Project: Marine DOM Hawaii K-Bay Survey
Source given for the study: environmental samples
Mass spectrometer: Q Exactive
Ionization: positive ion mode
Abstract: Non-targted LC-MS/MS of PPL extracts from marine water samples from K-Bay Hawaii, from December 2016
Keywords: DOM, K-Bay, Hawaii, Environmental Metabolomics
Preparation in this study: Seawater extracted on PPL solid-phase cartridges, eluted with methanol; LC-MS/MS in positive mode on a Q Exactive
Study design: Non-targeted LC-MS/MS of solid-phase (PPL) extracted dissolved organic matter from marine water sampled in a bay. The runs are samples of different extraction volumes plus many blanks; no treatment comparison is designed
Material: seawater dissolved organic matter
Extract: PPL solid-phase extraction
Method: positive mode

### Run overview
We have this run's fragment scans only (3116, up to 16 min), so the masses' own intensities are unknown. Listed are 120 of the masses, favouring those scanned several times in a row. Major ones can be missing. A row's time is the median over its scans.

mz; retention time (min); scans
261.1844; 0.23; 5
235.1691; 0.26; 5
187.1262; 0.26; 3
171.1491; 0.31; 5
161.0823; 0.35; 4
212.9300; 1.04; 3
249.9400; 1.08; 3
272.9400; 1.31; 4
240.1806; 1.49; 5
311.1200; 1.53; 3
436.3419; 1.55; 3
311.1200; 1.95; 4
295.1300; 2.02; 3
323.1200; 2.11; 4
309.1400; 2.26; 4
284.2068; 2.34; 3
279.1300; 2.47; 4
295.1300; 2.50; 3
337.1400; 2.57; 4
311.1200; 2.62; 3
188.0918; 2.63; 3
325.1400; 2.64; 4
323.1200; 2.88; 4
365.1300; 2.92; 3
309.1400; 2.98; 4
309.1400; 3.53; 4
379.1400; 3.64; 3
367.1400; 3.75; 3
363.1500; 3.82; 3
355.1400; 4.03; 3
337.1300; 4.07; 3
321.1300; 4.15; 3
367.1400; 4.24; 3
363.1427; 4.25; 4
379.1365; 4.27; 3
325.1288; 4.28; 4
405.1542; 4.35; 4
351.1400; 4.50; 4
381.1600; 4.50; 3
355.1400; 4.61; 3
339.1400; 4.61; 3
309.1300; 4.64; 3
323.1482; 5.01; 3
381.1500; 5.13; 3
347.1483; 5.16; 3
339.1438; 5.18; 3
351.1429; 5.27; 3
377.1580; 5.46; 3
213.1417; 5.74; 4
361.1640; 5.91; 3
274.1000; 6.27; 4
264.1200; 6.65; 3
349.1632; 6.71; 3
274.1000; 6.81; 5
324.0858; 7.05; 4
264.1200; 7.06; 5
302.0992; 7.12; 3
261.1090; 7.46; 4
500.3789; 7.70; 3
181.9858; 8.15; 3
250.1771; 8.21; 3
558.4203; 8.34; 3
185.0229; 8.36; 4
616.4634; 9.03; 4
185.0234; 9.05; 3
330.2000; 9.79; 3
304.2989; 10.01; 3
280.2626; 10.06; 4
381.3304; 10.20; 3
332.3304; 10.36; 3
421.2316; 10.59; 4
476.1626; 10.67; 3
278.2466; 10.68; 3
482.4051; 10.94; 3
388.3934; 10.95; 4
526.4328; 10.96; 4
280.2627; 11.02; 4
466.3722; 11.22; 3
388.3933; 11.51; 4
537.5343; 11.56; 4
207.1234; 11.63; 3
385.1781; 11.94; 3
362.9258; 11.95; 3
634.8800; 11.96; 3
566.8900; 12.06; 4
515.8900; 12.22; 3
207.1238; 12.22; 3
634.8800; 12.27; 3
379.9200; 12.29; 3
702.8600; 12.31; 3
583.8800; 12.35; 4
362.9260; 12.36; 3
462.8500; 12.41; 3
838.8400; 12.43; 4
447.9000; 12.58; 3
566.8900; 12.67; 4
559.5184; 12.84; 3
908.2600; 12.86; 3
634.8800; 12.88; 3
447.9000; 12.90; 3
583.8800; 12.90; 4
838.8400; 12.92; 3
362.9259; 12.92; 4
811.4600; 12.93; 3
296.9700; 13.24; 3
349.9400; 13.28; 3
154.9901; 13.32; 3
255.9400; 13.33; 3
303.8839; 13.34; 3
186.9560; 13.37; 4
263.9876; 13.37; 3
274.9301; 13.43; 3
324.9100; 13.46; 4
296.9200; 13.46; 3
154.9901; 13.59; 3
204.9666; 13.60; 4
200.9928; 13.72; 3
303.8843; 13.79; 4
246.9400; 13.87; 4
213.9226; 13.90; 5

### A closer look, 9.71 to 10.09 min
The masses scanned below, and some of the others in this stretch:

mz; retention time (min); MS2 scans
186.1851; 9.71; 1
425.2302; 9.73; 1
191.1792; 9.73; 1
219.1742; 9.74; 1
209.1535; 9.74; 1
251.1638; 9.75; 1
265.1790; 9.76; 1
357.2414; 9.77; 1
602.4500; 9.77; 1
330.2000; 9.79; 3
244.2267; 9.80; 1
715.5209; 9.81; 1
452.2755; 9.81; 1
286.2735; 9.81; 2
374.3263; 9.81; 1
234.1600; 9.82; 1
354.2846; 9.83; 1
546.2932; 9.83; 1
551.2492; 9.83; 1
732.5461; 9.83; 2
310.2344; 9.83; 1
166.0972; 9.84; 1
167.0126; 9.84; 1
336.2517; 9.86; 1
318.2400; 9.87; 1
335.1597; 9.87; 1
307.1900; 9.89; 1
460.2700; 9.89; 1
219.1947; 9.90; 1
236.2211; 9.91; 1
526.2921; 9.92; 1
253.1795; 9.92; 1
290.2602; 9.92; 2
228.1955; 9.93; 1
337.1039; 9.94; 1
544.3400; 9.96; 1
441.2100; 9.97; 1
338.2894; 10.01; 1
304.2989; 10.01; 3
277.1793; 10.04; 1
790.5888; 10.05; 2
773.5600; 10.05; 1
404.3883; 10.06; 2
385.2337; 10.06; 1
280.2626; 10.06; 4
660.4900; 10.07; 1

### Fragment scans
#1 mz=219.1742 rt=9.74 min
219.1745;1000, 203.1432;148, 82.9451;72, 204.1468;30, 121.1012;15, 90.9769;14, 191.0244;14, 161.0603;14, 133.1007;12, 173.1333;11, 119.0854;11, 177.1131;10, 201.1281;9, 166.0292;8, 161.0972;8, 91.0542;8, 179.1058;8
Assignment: C15H23O+; most likely C15H22O as [M+H]+. No structure assigned. (p = 0.72).
Structure candidates for C15H22O [M+H]+, most likely first:
3,5-Di-tert-butylbenzaldehyde, CC(C)(C)c1cc(C=O)cc(C(C)(C)C)c1: 10%
something else: 90%
Peak assignments:
219.1745 C15H23O+ precursor
203.1432 C14H19O+
173.1333 C13H17+
133.1007 C10H13+
121.1012 C9H13+
119.0854 C9H11+
91.0542 C7H7+

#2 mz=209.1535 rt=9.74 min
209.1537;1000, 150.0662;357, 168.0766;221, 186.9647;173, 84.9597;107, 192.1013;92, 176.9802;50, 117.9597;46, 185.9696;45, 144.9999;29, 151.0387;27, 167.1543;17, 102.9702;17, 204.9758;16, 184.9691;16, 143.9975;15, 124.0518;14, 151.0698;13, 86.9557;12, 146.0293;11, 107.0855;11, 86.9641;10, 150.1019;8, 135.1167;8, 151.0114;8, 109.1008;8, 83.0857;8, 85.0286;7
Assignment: Composition C13H21O2+; not identified further. This scan alone may not settle the call.

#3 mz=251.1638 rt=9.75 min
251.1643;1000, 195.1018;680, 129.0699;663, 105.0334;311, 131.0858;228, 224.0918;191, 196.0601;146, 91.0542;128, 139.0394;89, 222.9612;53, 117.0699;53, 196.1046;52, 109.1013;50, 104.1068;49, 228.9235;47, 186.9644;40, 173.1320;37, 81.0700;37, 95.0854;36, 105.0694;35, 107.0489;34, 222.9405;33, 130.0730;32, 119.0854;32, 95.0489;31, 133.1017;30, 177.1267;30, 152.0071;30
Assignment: C15H23O3+; most likely C15H22O3 as [M+H]+. No structure assigned. (p = 0.97).
Peak assignments:
251.1643 C15H23O3+ precursor
195.1018 C11H15O3+
177.1267 C12H17O+
173.1320 C13H17+
139.0394 C7H7O3+
133.1017 C10H13+
131.0858 C10H11+
129.0699 C10H9+
119.0854 C9H11+
117.0699 C9H9+
109.1013 C8H13+
107.0489 C7H7O+
105.0694 C8H9+
105.0334 C7H5O+
95.0854 C7H11+
95.0489 C6H7O+
91.0542 C7H7+
81.0700 C6H9+

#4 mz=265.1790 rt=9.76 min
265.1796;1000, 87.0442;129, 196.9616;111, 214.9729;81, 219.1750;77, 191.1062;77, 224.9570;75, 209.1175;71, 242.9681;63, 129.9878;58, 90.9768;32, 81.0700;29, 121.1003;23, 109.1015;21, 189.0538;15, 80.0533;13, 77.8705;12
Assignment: Best ion formula, uncertain: C16H25O3+.

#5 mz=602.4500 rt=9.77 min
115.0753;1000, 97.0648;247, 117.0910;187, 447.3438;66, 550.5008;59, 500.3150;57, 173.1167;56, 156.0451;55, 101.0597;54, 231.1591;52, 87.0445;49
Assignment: Best ion formula, uncertain: C29H64NO11+. (p = 0.71).
Structure candidates for C29H60O11 [M+NH4]+, most likely first:
CC(O)COC(C)COC(C)COC(C)COC(C)COC(C)COC(C)COC(C)COC(C)COCCO (in silico): 6%
CC(CO)OCC(C)OCC(C)OCC(C)OCC(C)OCC(C)OCC(C)OCC(C)OCC(C)OCCO (in silico): 5%
CCOCC(O)COC(C)COC(C)COC(C)COC(C)COC(C)COC(C)COC(C)COC(C)CO: 4%
CC(O)COC(C)COC(C)COC(C)COC(C)COC(C)COC(C)COC(C)COC(C)COC(C)O (in silico): 3%
something else: 82%
Peak assignments:
231.1591 C12H23O4+
173.1167 C9H17O3+
156.0451 C10H6NO+
117.0910 C6H13O2+
115.0753 C6H11O2+
101.0597 C5H9O2+
97.0648 C6H9O+
87.0445 C4H7O2+

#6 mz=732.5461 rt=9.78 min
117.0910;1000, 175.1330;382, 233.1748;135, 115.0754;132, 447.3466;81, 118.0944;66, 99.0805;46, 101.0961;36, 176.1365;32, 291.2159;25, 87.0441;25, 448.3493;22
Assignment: [M+NH4]+ of C36H74O13; best candidate, uncertain: PPG (12), CC(O)COC(C)COC(C)COC(C)COC(C)COC(C)COC(C)COC(C)COC(C)COC(C)COC(C)COC(C)CO. (p = 0.68). Likely class: Organooxygen compounds.
Structure candidates for C36H74O13 [M+NH4]+, most likely first:
PPG (12), CC(O)COC(C)COC(C)COC(C)COC(C)COC(C)COC(C)COC(C)COC(C)COC(C)COC(C)COC(C)CO: 68%
OCCCOCCCOCCCOCCCOCCCOCCCOCCCOCCCOCCCOCCCOCCCOCCCO: 5%
something else: 27%
Peak assignments:
233.1748 C12H25O4+
175.1330 C9H19O3+
117.0910 C6H13O2+
115.0754 C6H11O2+
99.0805 C6H11O+

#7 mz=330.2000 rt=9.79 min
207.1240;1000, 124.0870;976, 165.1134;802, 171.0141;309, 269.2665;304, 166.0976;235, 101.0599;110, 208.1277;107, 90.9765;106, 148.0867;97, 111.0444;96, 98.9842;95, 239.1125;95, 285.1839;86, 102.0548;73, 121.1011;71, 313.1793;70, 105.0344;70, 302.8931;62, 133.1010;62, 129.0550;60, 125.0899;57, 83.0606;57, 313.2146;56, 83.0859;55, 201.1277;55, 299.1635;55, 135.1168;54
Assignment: By mass alone: 148.0867 C8H10N3+, 135.1168 C10H15+, 133.1010 C10H13+, 129.0550 C6H9O3+, 124.0870 C6H10N3+, 121.1011 C9H13+, 111.0444 C6H7O2+, 102.0548 C4H8NO2+, 101.0599 C5H9O2+, 83.0859 C6H11+, 83.0606 C4H7N2+. No formula scored well. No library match.

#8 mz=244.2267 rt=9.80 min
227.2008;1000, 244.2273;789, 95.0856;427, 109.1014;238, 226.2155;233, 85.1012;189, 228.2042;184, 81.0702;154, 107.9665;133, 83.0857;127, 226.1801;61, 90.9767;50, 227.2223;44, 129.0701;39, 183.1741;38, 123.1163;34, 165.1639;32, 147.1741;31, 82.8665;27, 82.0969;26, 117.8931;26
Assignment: Tentatively N-lauroylethanolamine, CCCCCCCCCCCC(=O)NCCO or a related isomer (C14H29NO2, [M+H]+). (p = 0.51). Likely class: Organonitrogen compounds.
Peak assignments:
244.2273 C14H30NO2+ precursor
227.2008 C14H27O2+
226.2155 C14H28NO+
109.1014 C8H13+
95.0856 C7H11+
85.1012 C6H13+
83.0857 C6H11+
81.0702 C6H9+

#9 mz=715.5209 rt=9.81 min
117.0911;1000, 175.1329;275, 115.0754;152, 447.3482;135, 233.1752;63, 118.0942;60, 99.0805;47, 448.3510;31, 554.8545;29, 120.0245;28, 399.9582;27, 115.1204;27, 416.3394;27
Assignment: Appears at about the same time as scan 6, and together they fit one molecule, C36H74O13, as [M+NH4]+ there and [M+H]+ here. [M+H]+ of C36H74O13; best candidate, uncertain: PPG (12), CC(O)COC(C)COC(C)COC(C)COC(C)COC(C)COC(C)COC(C)COC(C)COC(C)COC(C)COC(C)CO. (p = 0.68). Likely class: Organooxygen compounds.
Structure candidates for C36H74O13 [M+H]+, most likely first:
PPG (12), CC(O)COC(C)COC(C)COC(C)COC(C)COC(C)COC(C)COC(C)COC(C)COC(C)COC(C)COC(C)CO: 68%
something else: 32%
Peak assignments:
233.1752 C12H25O4+
175.1329 C9H19O3+
117.0911 C6H13O2+
115.0754 C6H11O2+
99.0805 C6H11O+

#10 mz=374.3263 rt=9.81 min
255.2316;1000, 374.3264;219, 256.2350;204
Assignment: Tentatively bis(2-hydroxyethyl)-methyl-(2-tetradecanoyloxyethyl)azanium, CCCCCCCCCCCCCC(=O)OCC[N+](C)(CCO)CCO or a related isomer (C21H44NO4, [M]+). (p = 0.59).
Peak assignments:
374.3264 C21H44NO4+ precursor
255.2316 C16H31O2+

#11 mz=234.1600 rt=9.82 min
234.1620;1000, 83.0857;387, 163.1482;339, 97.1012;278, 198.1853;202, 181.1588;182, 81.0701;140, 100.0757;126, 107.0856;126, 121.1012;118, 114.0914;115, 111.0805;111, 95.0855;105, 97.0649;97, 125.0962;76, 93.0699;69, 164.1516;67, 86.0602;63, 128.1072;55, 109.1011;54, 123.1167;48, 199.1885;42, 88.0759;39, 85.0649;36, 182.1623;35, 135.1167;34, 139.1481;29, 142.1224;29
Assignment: By mass alone: 163.1482 C12H19+, 139.1481 C10H19+, 135.1167 C10H15+, 128.1072 C7H14NO+, 125.0962 C8H13O+, 123.1167 C9H15+, 121.1012 C9H13+, 114.0914 C6H12NO+, 111.0805 C7H11O+, 109.1011 C8H13+, 107.0856 C8H11+, 100.0757 C5H10NO+, 97.1012 C7H13+, 97.0649 C6H9O+, 95.0855 C7H11+, 93.0699 C7H9+, 88.0759 C4H10NO+, 86.0602 C4H8NO+, 85.0649 C5H9O+, 83.0857 C6H11+, 81.0701 C6H9+. Tentative formulas, best first: C13H20N3O+, score 0.25. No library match.

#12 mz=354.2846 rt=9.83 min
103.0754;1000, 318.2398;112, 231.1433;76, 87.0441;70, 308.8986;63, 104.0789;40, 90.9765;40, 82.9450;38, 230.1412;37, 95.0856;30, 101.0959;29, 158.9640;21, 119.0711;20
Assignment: C17H40NO6+; most likely C17H36O6 as [M+NH4]+. No structure assigned. (p = 0.81). Likely class: Organooxygen compounds.
Structure candidates for C17H36O6 [M+NH4]+, most likely first:
CCCCCCOCCOCCOCCOCCOCCOC: 15%
something else: 85%
Peak assignments:
103.0754 C5H11O2+
87.0441 C4H7O2+

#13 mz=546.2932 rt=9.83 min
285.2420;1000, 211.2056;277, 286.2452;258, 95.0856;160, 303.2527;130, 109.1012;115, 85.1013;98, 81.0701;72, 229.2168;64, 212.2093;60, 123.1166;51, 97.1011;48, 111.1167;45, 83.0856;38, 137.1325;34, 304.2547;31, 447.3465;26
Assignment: Tentatively the lipid SQMG 14:0 (C23H44O11S, [M+NH4]+). (p = 0.66).
Peak assignments:
303.2527 C17H35O4+
285.2420 C17H33O3+
229.2168 C14H29O2+
211.2056 C14H27O+
123.1166 C9H15+
111.1167 C8H15+
109.1012 C8H13+
97.1011 C7H13+
95.0856 C7H11+
85.1013 C6H13+
81.0701 C6H9+

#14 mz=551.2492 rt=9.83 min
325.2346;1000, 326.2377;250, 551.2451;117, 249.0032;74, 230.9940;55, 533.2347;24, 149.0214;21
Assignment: Appears at about the same time as scan 13, and together they fit one molecule, C23H44O11S, as [M+NH4]+ there and [M+Na]+ here. Likely the lipid SQMG 14:0 (C23H44O11S, [M+Na]+). (p = 0.78).
Peak assignments:
551.2451 C23H44NaO11S+ precursor
325.2346 C17H34NaO4+
230.9940 C6H8NaO6S+

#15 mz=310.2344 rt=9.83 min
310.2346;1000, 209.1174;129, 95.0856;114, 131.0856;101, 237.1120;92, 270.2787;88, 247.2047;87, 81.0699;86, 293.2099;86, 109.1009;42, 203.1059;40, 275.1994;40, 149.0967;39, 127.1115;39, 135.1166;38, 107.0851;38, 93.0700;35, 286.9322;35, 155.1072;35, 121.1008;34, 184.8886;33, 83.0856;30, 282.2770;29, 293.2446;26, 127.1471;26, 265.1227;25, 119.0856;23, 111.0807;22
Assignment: By mass alone: 109.1009 C8H13+, 107.0851 C8H11+, 95.0856 C7H11+, 93.0700 C7H9+, 83.0856 C6H11+, 81.0699 C6H9+. No formula scored well. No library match.

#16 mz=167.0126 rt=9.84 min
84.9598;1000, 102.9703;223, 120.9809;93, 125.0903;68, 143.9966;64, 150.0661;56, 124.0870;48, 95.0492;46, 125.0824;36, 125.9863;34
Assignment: Likely inorganic or metal-containing ion. (p = 0.80)

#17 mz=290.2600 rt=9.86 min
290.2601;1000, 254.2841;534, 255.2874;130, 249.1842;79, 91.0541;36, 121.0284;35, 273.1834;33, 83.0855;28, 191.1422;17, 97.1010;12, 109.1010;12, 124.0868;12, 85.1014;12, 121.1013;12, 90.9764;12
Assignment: C17H37ClN+; most likely C17H36ClN as [M+H]+. No structure assigned. (p = 0.80).
Peak assignments:
290.2601 C17H37ClN+ precursor
254.2841 C17H36N+
83.0855 C6H11+

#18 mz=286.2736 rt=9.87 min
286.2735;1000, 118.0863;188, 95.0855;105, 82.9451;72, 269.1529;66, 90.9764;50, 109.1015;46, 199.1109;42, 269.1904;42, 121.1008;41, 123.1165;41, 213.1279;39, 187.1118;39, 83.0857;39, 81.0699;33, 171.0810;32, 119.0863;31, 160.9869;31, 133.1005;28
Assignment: Composition C17H36NO2+; not identified further. (p = 0.99).
Peak assignments:
286.2735 C17H36NO2+ precursor
133.1005 C10H13+
123.1165 C9H15+
121.1008 C9H13+
119.0863 C9H11+
118.0863 C5H12NO2+
109.1015 C8H13+
95.0855 C7H11+
83.0857 C6H11+
81.0699 C6H9+

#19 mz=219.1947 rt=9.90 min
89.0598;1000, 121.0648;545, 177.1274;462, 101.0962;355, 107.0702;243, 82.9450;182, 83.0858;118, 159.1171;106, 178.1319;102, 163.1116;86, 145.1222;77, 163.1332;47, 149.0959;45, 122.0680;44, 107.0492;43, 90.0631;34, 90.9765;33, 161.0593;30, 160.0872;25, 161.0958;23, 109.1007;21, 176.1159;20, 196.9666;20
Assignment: C12H27O3+; most likely C12H26O3 as [M+H]+. No structure assigned. (p = 0.93). Likely class: Organooxygen compounds.
Peak assignments:
163.1332 C8H19O3+
145.1222 C8H17O2+
107.0702 C4H11O3+
101.0962 C6H13O+
83.0858 C6H11+

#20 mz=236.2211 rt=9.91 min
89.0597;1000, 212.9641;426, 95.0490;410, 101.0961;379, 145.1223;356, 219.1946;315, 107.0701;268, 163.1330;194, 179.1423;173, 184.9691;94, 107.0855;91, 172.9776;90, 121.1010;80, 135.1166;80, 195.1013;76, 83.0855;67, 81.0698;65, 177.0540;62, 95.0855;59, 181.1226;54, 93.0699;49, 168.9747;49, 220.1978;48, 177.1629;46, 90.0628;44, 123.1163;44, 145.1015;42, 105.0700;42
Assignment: Elutes with scan 19, and together they fit one molecule, C12H26O3, as [M+H]+ there and [M+NH4]+ here. [M+NH4]+ of C12H26O3; best candidate, uncertain: 1-[2-(2-butoxyethoxy)ethoxy]butane, CCCCOCCOCCOCCCC. (p = 0.69). Likely class: Organooxygen compounds.
Structure candidates for C12H26O3 [M+NH4]+, most likely first:
1-[2-(2-butoxyethoxy)ethoxy]butane, CCCCOCCOCCOCCCC: 69%
something else: 31%
Peak assignments:
219.1946 C12H27O3+
163.1330 C8H19O3+
123.1163 C9H15+
121.1010 C9H13+
107.0855 C8H11+
107.0701 C4H11O3+
101.0961 C6H13O+
95.0855 C7H11+
93.0699 C7H9+
83.0855 C6H11+
81.0698 C6H9+

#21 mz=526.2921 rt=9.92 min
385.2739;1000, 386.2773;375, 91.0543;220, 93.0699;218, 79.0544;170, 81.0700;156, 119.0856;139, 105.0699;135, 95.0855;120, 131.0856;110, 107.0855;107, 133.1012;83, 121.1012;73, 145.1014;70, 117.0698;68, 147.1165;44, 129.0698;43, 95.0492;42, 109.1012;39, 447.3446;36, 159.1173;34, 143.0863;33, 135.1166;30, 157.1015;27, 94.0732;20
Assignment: Level 3: LPE 22:6 | C27H44NO7P | [M+H]+.
Peak assignments:
385.2739 C25H37O3+
147.1165 C11H15+
145.1014 C11H13+
133.1012 C10H13+
131.0856 C10H11+
129.0698 C10H9+
121.1012 C9H13+
119.0856 C9H11+
117.0698 C9H9+
107.0855 C8H11+
105.0699 C8H9+
95.0855 C7H11+
95.0492 C6H7O+
93.0699 C7H9+
91.0543 C7H7+
81.0700 C6H9+
79.0544 C6H7+

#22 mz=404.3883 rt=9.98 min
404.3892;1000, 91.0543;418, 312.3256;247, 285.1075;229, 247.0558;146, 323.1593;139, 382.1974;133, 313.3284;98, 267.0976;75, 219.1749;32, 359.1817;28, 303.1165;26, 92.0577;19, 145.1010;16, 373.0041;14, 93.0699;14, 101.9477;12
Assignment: Composition C27H50NO+; not identified further.

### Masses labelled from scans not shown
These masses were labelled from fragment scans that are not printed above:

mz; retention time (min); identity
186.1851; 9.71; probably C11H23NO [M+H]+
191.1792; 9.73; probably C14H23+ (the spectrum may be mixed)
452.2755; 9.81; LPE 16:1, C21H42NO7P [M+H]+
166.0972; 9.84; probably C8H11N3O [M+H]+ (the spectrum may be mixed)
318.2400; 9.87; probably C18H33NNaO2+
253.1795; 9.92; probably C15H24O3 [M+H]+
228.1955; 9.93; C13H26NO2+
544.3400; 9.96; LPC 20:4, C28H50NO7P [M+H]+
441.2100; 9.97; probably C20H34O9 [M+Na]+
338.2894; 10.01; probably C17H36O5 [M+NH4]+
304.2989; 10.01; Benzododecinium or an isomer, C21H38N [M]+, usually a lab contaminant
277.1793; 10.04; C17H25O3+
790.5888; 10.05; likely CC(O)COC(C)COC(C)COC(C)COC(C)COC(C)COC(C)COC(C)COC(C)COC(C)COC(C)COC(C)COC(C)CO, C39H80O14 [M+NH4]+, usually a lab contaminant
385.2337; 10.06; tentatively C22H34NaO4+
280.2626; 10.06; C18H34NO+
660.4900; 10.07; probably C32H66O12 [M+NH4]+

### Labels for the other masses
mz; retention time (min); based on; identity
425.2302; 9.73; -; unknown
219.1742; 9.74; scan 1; probably C15H22O [M+H]+
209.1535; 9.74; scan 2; probably C13H21O2+
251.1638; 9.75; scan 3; probably C15H22O3 [M+H]+
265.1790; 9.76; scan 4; tentatively C16H25O3+
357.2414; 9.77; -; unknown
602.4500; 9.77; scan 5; tentatively C29H64NO11+
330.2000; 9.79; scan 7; unknown
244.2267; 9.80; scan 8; tentatively N-lauroylethanolamine or an isomer, C14H29NO2 [M+H]+
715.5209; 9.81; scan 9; tentatively PPG (12), C36H74O13 [M+H]+, usually a lab contaminant
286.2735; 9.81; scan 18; C17H36NO2+
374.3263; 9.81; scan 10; tentatively bis(2-hydroxyethyl)-methyl-(2-tetradecanoyloxyethyl)azanium or an isomer, C21H44NO4 [M]+, usually a lab contaminant
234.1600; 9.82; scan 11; unknown
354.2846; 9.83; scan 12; probably C17H36O6 [M+NH4]+
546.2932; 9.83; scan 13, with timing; probably [M+NH4]+ of the molecule that gives 551.2492 (likely SQMG 14:0)
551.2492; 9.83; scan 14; likely SQMG 14:0, C23H44O11S [M+Na]+
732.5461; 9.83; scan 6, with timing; probably [M+NH4]+ of the molecule that gives 715.5209 (tentatively PPG (12)), usually a lab contaminant
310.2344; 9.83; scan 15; unknown
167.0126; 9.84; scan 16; probably an inorganic or metal-containing ion
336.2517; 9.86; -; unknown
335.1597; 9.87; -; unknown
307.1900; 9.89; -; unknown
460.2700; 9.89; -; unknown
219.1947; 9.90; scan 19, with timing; probably [M+H]+ of the molecule that gives 236.2211 (tentatively 1-[2-(2-butoxyethoxy)ethoxy]butane), usually a lab contaminant
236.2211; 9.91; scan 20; tentatively 1-[2-(2-butoxyethoxy)ethoxy]butane, C12H26O3 [M+NH4]+, usually a lab contaminant
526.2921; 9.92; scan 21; LPE 22:6, C27H44NO7P [M+H]+
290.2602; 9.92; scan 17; probably C17H36ClN [M+H]+
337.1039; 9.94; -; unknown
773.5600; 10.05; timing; probably [M+H]+ of the molecule that gives 790.5888 (C39H80O14), usually a lab contaminant
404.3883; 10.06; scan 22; probably C27H50NO+

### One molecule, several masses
- At 9.81 min, 2 masses probably come from one molecule, tentatively PPG (12) (C36H74O13), usually a lab contaminant: 715.5209 [M+H]+ and 732.5461 [M+NH4]+.
- At 9.83 min, 2 masses probably come from one molecule, likely SQMG 14:0 (C23H44O11S): 551.2492 [M+Na]+ and 546.2932 [M+NH4]+.
- At 9.91 min, 2 masses probably come from one molecule, tentatively 1-[2-(2-butoxyethoxy)ethoxy]butane (C12H26O3), usually a lab contaminant: 236.2211 [M+NH4]+ and 219.1947 [M+H]+.
- At 10.05 min, 2 masses probably come from one molecule, likely CC(O)COC(C)COC(C)COC(C)COC(C)COC(C)COC(C)COC(C)COC(C)COC(C)COC(C)COC(C)COC(C)CO (C39H80O14), usually a lab contaminant: 790.5888 [M+NH4]+ and 773.5600 [M+H]+.